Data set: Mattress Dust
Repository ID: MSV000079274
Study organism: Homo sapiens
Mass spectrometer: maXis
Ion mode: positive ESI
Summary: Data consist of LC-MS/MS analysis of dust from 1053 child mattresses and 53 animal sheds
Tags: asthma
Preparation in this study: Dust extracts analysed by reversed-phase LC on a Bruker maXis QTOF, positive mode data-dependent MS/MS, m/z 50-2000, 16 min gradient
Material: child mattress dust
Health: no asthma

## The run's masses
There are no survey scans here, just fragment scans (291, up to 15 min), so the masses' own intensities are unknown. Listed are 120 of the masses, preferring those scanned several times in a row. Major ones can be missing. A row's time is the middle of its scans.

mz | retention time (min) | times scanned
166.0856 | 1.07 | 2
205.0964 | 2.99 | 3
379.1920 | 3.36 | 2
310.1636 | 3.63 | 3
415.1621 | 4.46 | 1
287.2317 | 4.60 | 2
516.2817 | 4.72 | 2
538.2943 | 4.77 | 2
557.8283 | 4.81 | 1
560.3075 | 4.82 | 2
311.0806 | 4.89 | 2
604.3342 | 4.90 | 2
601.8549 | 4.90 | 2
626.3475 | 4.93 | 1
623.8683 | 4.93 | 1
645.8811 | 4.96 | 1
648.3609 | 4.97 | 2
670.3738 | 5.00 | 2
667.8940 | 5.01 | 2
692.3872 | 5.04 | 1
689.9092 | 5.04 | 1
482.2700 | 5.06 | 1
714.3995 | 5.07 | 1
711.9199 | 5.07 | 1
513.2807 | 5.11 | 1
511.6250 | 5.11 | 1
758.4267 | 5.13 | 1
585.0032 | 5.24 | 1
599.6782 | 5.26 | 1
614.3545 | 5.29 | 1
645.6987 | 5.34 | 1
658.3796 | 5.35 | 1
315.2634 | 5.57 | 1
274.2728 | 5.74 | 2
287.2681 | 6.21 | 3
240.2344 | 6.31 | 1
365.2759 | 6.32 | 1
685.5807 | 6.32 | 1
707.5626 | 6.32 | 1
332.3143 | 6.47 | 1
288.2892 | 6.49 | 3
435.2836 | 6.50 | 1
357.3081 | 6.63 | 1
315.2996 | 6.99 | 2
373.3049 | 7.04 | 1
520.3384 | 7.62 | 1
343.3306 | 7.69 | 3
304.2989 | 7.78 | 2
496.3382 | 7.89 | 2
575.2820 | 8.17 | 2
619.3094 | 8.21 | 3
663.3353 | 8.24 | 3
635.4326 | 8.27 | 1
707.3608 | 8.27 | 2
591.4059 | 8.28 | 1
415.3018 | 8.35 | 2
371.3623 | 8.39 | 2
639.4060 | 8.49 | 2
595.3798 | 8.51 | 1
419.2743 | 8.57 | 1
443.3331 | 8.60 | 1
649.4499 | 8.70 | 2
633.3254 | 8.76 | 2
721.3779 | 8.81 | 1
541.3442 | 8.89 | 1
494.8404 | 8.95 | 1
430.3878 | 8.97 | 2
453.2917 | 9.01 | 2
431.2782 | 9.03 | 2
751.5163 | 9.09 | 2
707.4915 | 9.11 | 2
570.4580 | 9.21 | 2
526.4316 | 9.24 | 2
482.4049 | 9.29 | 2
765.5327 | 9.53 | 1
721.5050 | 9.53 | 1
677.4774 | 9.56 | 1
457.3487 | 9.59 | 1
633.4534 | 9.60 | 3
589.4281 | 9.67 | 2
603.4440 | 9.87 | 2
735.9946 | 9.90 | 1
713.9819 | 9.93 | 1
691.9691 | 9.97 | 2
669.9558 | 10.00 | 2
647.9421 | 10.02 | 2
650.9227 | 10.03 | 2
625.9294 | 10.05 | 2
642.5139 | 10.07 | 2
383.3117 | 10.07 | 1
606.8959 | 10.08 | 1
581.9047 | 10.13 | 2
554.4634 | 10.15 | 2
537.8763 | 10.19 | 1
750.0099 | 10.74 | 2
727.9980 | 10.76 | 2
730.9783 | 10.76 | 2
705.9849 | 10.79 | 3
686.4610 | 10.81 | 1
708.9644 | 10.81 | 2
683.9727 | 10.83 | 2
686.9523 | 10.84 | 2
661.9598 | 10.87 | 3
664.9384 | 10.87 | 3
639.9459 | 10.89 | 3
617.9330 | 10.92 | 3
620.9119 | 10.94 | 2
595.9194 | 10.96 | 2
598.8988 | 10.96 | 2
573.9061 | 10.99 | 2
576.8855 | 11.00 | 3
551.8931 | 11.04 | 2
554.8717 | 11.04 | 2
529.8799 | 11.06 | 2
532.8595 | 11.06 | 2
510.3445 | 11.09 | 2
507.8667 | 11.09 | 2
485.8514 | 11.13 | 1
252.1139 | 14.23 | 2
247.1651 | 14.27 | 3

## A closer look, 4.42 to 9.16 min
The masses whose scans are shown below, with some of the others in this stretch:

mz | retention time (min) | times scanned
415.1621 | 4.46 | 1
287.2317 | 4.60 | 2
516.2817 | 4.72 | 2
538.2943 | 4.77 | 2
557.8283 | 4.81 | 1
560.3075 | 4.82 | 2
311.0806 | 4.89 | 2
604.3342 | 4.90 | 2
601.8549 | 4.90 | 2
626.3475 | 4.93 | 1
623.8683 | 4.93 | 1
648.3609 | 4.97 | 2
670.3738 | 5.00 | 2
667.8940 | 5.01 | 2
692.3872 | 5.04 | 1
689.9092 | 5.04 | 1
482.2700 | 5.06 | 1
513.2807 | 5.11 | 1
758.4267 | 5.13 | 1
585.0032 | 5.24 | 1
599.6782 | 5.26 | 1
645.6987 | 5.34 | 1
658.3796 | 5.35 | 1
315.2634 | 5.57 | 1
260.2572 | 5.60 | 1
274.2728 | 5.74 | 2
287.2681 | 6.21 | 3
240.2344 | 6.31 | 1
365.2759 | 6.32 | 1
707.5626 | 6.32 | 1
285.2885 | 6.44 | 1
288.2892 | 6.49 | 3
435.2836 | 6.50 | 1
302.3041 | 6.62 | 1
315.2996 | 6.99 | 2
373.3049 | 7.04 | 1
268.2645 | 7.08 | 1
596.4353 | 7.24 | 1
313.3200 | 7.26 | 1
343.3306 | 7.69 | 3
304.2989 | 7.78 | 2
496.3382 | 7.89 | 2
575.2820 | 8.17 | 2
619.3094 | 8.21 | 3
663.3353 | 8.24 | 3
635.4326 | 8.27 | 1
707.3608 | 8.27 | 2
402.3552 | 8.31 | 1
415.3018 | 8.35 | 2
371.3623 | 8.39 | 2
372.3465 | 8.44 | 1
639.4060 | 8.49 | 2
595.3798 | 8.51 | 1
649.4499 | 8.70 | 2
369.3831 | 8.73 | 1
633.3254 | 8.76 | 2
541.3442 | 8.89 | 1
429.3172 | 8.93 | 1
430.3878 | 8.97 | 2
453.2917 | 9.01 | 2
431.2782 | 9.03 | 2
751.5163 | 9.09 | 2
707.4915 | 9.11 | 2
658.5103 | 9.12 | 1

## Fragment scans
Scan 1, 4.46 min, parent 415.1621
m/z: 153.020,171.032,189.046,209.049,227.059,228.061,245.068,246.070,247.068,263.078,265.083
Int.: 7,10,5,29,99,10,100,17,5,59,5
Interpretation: Tentative formulas, best first: C20H23N4O6+, score 0.16. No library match.

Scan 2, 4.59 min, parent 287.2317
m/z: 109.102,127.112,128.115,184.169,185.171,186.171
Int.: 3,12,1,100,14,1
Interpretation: Likely carboxymethyl-dimethyl-[3-(octanoylamino)propyl]azanium, CCCCCCCC(=O)NCCC[N+](C)(C)CC(=O)[O-] (C15H30N2O3, [M+H]+). Estimated probability 0.82.
Peak assignments: 127.112 C8H15O+ from *C(=O)CCCCCCC | 184.169 C11H22NO+ from *CCCNC(=O)CCCCCCC
Ranked candidates for C15H30N2O3 [M+H]+: 82% carboxymethyl-dimethyl-[3-(octanoylamino)propyl]azanium, CCCCCCCC(=O)NCCC[N+](C)(C)CC(=O)[O-] | 18% none of these

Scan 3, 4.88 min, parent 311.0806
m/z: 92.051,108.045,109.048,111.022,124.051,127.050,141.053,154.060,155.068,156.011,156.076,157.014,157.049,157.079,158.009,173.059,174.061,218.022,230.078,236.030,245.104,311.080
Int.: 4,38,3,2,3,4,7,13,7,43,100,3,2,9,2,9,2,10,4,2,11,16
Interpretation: Likely Sulfadimethoxine, COc1cc(NS(=O)(=O)c2ccc(N)cc2)nc(OC)n1 (C12H14N4O4S, [M+H]+). Estimated probability 0.78. Class: Benzene and substituted derivatives.
Peak assignments: 108.045 C6H6NO+ | 154.060 C6H8N3O2+ from *Nc1cc(OC)nc(OC)n1 | 156.011 C6H6NO2S+ from *S(=O)(=O)c1ccc(N)cc1 | 156.076 C6H10N3O2+ from *Nc1cc(OC)nc(OC)n1 | 245.104 C12H13N4O2+ (H2O2S lost) | 311.080 precursor
Ranked candidates for C12H14N4O4S [M+H]+: 78% Sulfadimethoxine, COc1cc(NS(=O)(=O)c2ccc(N)cc2)nc(OC)n1 | 9% sulphamoprine, COc1cc(OC)nc(NS(=O)(=O)c2ccc(N)cc2)n1 | 5% Sulfadoxine, COc1ncnc(NS(=O)(=O)c2ccc(N)cc2)c1OC | 8% none of these

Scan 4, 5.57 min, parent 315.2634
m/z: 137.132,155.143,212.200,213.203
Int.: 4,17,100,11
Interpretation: [M+H]+ of C17H34N2O3; best candidate, uncertain: 2-[3-(decanoylamino)propyl-dimethylazaniumyl]acetate, CCCCCCCCCC(=O)NCCC[N+](C)(C)CC(=O)[O-]. Estimated probability 0.54.
Peak assignments: 155.143 C10H19O+ | 212.200 C13H26NO+
Ranked candidates for C17H34N2O3 [M+H]+: 54% 2-[3-(decanoylamino)propyl-dimethylazaniumyl]acetate, CCCCCCCCCC(=O)NCCC[N+](C)(C)CC(=O)[O-] | 46% none of these

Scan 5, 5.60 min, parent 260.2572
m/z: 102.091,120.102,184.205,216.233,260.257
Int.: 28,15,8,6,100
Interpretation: Tentatively decyl-bis(2-hydroxyethyl)-methylazanium, CCCCCCCCCC[N+](C)(CCO)CCO or a related isomer (C15H34NO2, [M]+). Estimated probability 0.68. Class: Organonitrogen compounds.
Peak assignments: 102.091 C5H12NO+ | 120.102 C5H14NO2+ | 184.205 C12H26N+ (C3H8O2 lost) | 216.233 C13H30NO+ (C2H4O lost) | 260.257 precursor

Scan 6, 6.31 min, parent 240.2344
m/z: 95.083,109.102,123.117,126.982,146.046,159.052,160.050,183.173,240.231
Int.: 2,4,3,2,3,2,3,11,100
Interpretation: Ion formula probably C15H30NO+. This scan alone may not settle the call. Estimated probability 0.87.
Peak assignments: 109.102 C8H13+ | 123.117 C9H15+ | 183.173 C12H23O+ (C3H7N lost) | 240.231 precursor

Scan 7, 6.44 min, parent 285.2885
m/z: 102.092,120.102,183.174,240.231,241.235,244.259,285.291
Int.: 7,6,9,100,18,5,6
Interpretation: [M+H]+ of C17H36N2O; probably N-[3-(Dimethylamino)propyl]dodecanamide, CCCCCCCCCCCC(=O)NCCCN(C)C or a near isomer. Estimated probability 0.89. Class: Fatty Acyls.
Peak assignments: 102.092 C5H12NO+ | 183.174 C12H23O+ | 240.231 C15H30NO+ (C2H7N lost) | 285.291 precursor

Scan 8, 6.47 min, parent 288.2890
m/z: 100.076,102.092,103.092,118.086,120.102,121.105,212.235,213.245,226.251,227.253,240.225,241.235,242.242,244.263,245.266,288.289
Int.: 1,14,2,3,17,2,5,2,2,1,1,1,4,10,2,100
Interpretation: Tentatively dodecyl-bis(2-hydroxyethyl)-methylazanium, CCCCCCCCCCCC[N+](C)(CCO)CCO or a related isomer (C17H38NO2, [M]+). Estimated probability 0.54. Class: Organonitrogen compounds.
Peak assignments: 100.076 C5H10NO+ | 102.092 C5H12NO+ | 118.086 C5H12NO2+ | 120.102 C5H14NO2+ | 212.235 C14H30N+ (C3H8O2 lost) | 226.251 C15H32N+ (C2H6O2 lost) | 244.263 C15H34NO+ (C2H4O lost) | 288.289 precursor

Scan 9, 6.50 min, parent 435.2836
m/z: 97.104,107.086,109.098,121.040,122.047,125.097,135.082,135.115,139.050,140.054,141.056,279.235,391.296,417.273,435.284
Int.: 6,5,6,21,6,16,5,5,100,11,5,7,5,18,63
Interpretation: C24H39N2O5+; most likely C24H38N2O5 as [M+H]+. No structure assigned. Estimated probability 0.86.
Peak assignments: 107.086 C8H11+ | 121.040 C6H5N2O+ | 125.097 C8H13O+ | 135.082 C9H11O+ | 135.115 C10H15+ | 139.050 C6H7N2O2+ | 391.296 C23H39N2O3+ (CO2 lost) | 417.273 C24H37N2O4+ (H2O lost) | 435.284 precursor

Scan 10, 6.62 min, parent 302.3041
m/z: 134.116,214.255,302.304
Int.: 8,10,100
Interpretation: C18H40NO2+; most likely C18H40NO2 as [M]+. No structure assigned. Estimated probability 0.98. Class: Organonitrogen compounds.
Peak assignments: 134.116 C6H16NO2+ | 214.255 C14H32N+ (C4H8O2 lost) | 302.304 precursor
Ranked candidates for C18H40NO2 [M]+: 25% dodecyl-(2-hydroxy-3-methoxypropyl)-dimethylazanium, CCCCCCCCCCCC[N+](C)(C)CC(O)COC | 8% dodecyl-[2-(2-hydroxyethoxy)ethyl]-dimethylazanium, CCCCCCCCCCCC[N+](C)(C)CCOCCO | 5% CCCCCCCCCCCC[N+](C)(C)CCC(O)CO (in silico) | 62% none of these

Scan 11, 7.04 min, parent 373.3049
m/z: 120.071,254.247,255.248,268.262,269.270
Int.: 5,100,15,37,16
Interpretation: Tentatively CCCCCCCCCCCCCC(=O)NCCN(CCO)CC(=O)O or a related isomer (C20H40N2O4, [M+H]+). Estimated probability 0.66. Class: Carboxylic acids and derivatives.
Peak assignments: 254.247 C16H32NO+ | 268.262 C17H34NO+

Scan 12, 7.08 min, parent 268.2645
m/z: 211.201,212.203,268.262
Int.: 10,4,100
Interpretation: Ion formula probably C17H34NO+. This scan alone may not settle the call.

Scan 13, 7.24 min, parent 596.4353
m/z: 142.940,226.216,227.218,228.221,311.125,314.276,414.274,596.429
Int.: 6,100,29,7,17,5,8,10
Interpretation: C30H62NO10+; most likely C30H61NO10 as [M+H]+. No structure assigned. This scan alone may not settle the call. Estimated probability 0.78.
Peak assignments: 226.216 C14H28NO+ | 414.274 C18H40NO9+ | 596.429 precursor

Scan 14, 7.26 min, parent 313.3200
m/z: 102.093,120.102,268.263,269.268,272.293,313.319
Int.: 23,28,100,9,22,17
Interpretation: Ion formula probably C19H41N2O+. Estimated probability 0.50.
Peak assignments: 102.093 C5H12NO+ | 268.263 C17H34NO+ (C2H7N lost) | 272.293 C17H38NO+ (C2H3N lost) | 313.319 precursor
Ranked candidates for C19H40N2O [M+H]+: 23% N-[2-(dimethylamino)ethyl]pentadecanamide, CCCCCCCCCCCCCCC(=O)NCCN(C)C | 4% N-[3-(dimethylamino)propyl]tetradecanamide, CCCCCCCCCCCCCC(=O)NCCCN(C)C | 73% none of these

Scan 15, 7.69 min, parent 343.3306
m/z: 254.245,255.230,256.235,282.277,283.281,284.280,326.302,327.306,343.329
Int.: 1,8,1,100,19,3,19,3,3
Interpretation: C20H43N2O2+; most likely C20H42N2O2 as [M+H]+. No structure assigned. Estimated probability 0.99.
Peak assignments: 255.230 C16H31O2+ (C4H12N2 lost) | 282.277 C18H36NO+ (C2H7NO lost) | 326.302 C20H40NO2+ (NH3 lost) | 343.329 precursor

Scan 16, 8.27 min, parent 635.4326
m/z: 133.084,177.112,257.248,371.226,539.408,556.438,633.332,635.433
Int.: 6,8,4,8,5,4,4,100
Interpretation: C31H64NaO11+; most likely C31H64O11 as [M+Na]+. No structure assigned. Estimated probability 0.82. Class: Organooxygen compounds. Another ion of the same compound would help confirm this.
Peak assignments: 257.248 C16H33O2+ | 371.226 C16H35O9+ | 635.433 precursor

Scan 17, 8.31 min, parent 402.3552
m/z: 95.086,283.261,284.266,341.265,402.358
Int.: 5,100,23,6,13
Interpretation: [M]+ of C23H48NO4; probably 2-hexadecanoyloxyethyl-bis(2-hydroxyethyl)-methylazanium, CCCCCCCCCCCCCCCC(=O)OCC[N+](C)(CCO)CCO or a near isomer. Estimated probability 0.70.
Peak assignments: 95.086 C7H11+ | 283.261 C18H35O2+ | 402.358 precursor

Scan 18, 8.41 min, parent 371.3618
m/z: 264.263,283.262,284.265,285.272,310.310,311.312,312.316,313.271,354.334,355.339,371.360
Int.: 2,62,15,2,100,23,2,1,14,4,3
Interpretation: C22H47N2O2+; most likely C22H46N2O2 as [M+H]+. No structure assigned. Estimated probability 0.98.
Peak assignments: 283.262 C18H35O2+ (C4H12N2 lost) | 310.310 C20H40NO+ (C2H7NO lost) | 354.334 C22H44NO2+ (NH3 lost) | 371.360 precursor

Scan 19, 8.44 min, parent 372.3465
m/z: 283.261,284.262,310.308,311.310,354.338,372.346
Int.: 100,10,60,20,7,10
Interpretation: C22H46NO3+; most likely C22H45NO3 as [M+H]+. No structure assigned. Estimated probability 0.82.
Peak assignments: 283.261 C18H35O2+ (C4H11NO lost) | 310.308 C20H40NO+ (C2H6O2 lost) | 354.338 C22H44NO2+ (H2O lost) | 372.346 precursor
Ranked candidates for C22H46NO3 [M]+: 11% 2-hexadecanoyloxyethyl-(2-hydroxyethyl)-dimethylazanium, CCCCCCCCCCCCCCCC(=O)OCC[N+](C)(C)CCO | 89% none of these

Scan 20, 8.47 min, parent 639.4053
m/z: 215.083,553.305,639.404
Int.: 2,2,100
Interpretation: Ion formula probably C35H59O10+. This scan alone may not settle the call. Estimated probability 0.83.
Peak assignments: 215.083 C17H11+ | 553.305 C29H45O10+ (C6H14 lost) | 639.404 precursor
Ranked candidates for C35H58O10 [M+H]+: 12% CCCCCCC1C(=O)OC(C)C(O)C=CC=CC=CC=CC=C(C)C(O)CC(O)CC(O)CC(O)CC(O)CC(O)CC1O | 88% none of these

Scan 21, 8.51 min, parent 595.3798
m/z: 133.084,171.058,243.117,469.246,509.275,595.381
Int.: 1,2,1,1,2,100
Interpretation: Ion formula probably C33H55O9+. This scan alone may not settle the call. Estimated probability 0.81.
Peak assignments: 243.117 C19H15+ | 469.246 C24H37O9+ | 509.275 C27H41O9+ (C6H14 lost) | 595.381 precursor

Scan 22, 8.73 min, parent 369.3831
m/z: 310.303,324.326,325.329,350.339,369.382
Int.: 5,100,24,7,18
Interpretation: C23H49N2O+; most likely C23H48N2O as [M+H]+. No structure assigned. Estimated probability 0.77.
Peak assignments: 324.326 C21H42NO+ (C2H7N lost) | 369.382 precursor
Ranked candidates for C23H48N2O [M+H]+: 41% Stearamidopropyl dimethylamine, CCCCCCCCCCCCCCCCCC(=O)NCCCN(C)C | 21% N-[3-(dimethylamino)propyl]-16-methylheptadecanamide, CC(C)CCCCCCCCCCCCCCC(=O)NCCCN(C)C | 4% N-[1-(dimethylamino)propan-2-yl]octadecanamide, CCCCCCCCCCCCCCCCCC(=O)NC(C)CN(C)C | 34% none of these

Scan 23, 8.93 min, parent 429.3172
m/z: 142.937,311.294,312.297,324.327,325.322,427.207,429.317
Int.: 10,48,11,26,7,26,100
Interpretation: The ion is C22H46NaO6+. Another ion of the same compound would help confirm this.

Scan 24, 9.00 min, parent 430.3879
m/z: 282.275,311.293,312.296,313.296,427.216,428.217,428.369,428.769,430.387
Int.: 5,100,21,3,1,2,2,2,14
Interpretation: Tentatively bis(2-hydroxyethyl)-methyl-(2-octadecanoyloxyethyl)azanium, CCCCCCCCCCCCCCCCCC(=O)OCC[N+](C)(CCO)CCO or a related isomer (C25H52NO4, [M]+). Estimated probability 0.62.
Peak assignments: 311.293 C20H39O2+ | 430.387 precursor

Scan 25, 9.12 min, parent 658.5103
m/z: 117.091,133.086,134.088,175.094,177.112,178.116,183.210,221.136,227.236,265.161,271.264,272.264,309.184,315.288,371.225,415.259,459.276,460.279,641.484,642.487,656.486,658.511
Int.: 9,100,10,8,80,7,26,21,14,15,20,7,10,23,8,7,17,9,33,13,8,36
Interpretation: Tentatively C13-Alcohol-10-ethoxylate, CCCCCCCCCCCCCOCCOCCOCCOCCOCCOCCOCCOCCOCCOCCO or a related isomer (C33H68O11, [M+NH4]+). Estimated probability 0.52. Class: Organooxygen compounds.
Peak assignments: 117.091 C6H13O2+ | 183.210 C13H27+ | 221.136 C10H21O5+ | 227.236 C15H31O+ | 265.161 C19H21O+ | 271.264 C17H35O2+ | 309.184 C21H25O2+ | 315.288 C19H39O3+ | 371.225 C16H35O9+ | 459.276 C20H43O11+ | 641.484 C33H69O11+ (NH3 lost) | 658.511 precursor
Ranked candidates for C33H68O11 [M+NH4]+: 41% C13-Alcohol-10-ethoxylate, CCCCCCCCCCCCCOCCOCCOCCOCCOCCOCCOCCOCCOCCOCCO | 4% CC(C)CCCCCCCCCCOCCOCCOCCOCCOCCOCCOCCOCCOCCOCCO | 55% none of these

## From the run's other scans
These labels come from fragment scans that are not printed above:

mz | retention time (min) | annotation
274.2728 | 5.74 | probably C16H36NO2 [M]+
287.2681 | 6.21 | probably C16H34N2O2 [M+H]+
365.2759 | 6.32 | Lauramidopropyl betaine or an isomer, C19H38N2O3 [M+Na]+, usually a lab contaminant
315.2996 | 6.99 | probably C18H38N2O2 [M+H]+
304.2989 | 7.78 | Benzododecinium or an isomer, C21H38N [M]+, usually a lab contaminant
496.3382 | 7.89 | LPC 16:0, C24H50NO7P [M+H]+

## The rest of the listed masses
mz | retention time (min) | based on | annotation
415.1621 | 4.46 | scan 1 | not assigned
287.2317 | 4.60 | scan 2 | likely carboxymethyl-dimethyl-[3-(octanoylamino)propyl]azanium, C15H30N2O3 [M+H]+, usually a lab contaminant
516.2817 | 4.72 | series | probably an ethoxylated polymer, one of a series with steps of C2H4O
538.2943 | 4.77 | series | probably an ethoxylated polymer, one of a series with steps of C2H4O
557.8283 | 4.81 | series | probably an ethoxylated polymer, one of a series with steps of C2H4O
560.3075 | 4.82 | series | probably an ethoxylated polymer, one of a series with steps of C2H4O
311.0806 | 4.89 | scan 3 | likely Sulfadimethoxine, C12H14N4O4S [M+H]+, often an added standard
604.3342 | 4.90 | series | probably an ethoxylated polymer, one of a series with steps of C2H4O
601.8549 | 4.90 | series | probably an ethoxylated polymer, one of a series with steps of C2H4O
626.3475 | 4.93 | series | probably an ethoxylated polymer, one of a series with steps of C2H4O
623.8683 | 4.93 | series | probably an ethoxylated polymer, one of a series with steps of C2H4O
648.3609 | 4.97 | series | probably an ethoxylated polymer, one of a series with steps of C2H4O
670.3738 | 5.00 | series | probably an ethoxylated polymer, one of a series with steps of C2H4O
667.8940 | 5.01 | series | probably an ethoxylated polymer, one of a series with steps of C2H4O
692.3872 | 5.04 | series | probably an ethoxylated polymer, one of a series with steps of C2H4O
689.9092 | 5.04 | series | probably an ethoxylated polymer, one of a series with steps of C2H4O
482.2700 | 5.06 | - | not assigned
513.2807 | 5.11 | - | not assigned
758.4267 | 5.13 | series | probably an ethoxylated polymer, one of a series with steps of C2H4O
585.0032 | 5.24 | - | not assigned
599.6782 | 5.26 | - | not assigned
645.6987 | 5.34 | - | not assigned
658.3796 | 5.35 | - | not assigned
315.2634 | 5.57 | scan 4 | tentatively 2-[3-(decanoylamino)propyl-dimethylazaniumyl]acetate, C17H34N2O3 [M+H]+, usually a lab contaminant
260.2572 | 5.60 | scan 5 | tentatively decyl-bis(2-hydroxyethyl)-methylazanium or an isomer, C15H34NO2 [M]+, usually a lab contaminant
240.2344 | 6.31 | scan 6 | tentatively C15H30NO+
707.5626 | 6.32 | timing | probably [2M+Na]+ of the molecule that gives 365.2759 (Lauramidopropyl betaine or an isomer), usually a lab contaminant
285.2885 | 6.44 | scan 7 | likely N-[3-(Dimethylamino)propyl]dodecanamide or an isomer, C17H36N2O [M+H]+, usually a lab contaminant
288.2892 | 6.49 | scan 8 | tentatively dodecyl-bis(2-hydroxyethyl)-methylazanium or an isomer, C17H38NO2 [M]+, usually a lab contaminant
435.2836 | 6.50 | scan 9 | probably C24H38N2O5 [M+H]+
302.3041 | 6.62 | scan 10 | probably C18H40NO2 [M]+
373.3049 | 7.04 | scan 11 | tentatively CCCCCCCCCCCCCC(=O)NCCN(CCO)CC(=O)O or an isomer, C20H40N2O4 [M+H]+, usually a lab contaminant
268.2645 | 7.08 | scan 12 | tentatively C17H34NO+
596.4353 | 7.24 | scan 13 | probably C30H61NO10 [M+H]+
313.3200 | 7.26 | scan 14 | tentatively C19H41N2O+
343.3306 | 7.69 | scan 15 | probably C20H42N2O2 [M+H]+
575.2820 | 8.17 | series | probably an ethoxylated polymer, one of a series with steps of C2H4O
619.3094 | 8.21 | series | probably an ethoxylated polymer, one of a series with steps of C2H4O
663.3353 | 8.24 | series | probably an ethoxylated polymer, one of a series with steps of C2H4O
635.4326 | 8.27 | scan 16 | probably C31H64O11 [M+Na]+
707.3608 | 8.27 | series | probably an ethoxylated polymer, one of a series with steps of C2H4O
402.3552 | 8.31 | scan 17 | likely 2-hexadecanoyloxyethyl-bis(2-hydroxyethyl)-methylazanium or an isomer, C23H48NO4 [M]+, usually a lab contaminant
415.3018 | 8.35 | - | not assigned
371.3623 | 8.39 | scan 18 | probably C22H46N2O2 [M+H]+
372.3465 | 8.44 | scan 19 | probably C22H45NO3 [M+H]+
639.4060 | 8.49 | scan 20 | tentatively C35H59O10+
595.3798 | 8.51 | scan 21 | tentatively C33H55O9+
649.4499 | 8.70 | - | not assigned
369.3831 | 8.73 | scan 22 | probably C23H48N2O [M+H]+
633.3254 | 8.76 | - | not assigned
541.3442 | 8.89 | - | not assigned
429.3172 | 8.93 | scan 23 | probably C22H46NaO6+
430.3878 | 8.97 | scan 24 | tentatively bis(2-hydroxyethyl)-methyl-(2-octadecanoyloxyethyl)azanium or an isomer, C25H52NO4 [M]+, usually a lab contaminant
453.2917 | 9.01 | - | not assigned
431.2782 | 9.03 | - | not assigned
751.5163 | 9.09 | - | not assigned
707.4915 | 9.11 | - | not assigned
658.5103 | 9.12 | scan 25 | tentatively C13-Alcohol-10-ethoxylate or an isomer, C33H68O11 [M+NH4]+, usually a lab contaminant

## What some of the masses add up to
- At 6.32 min, 2 masses probably come from one molecule, Lauramidopropyl betaine or an isomer (C19H38N2O3), usually a lab contaminant: 365.2759 [M+Na]+ and 707.5626 [2M+Na]+.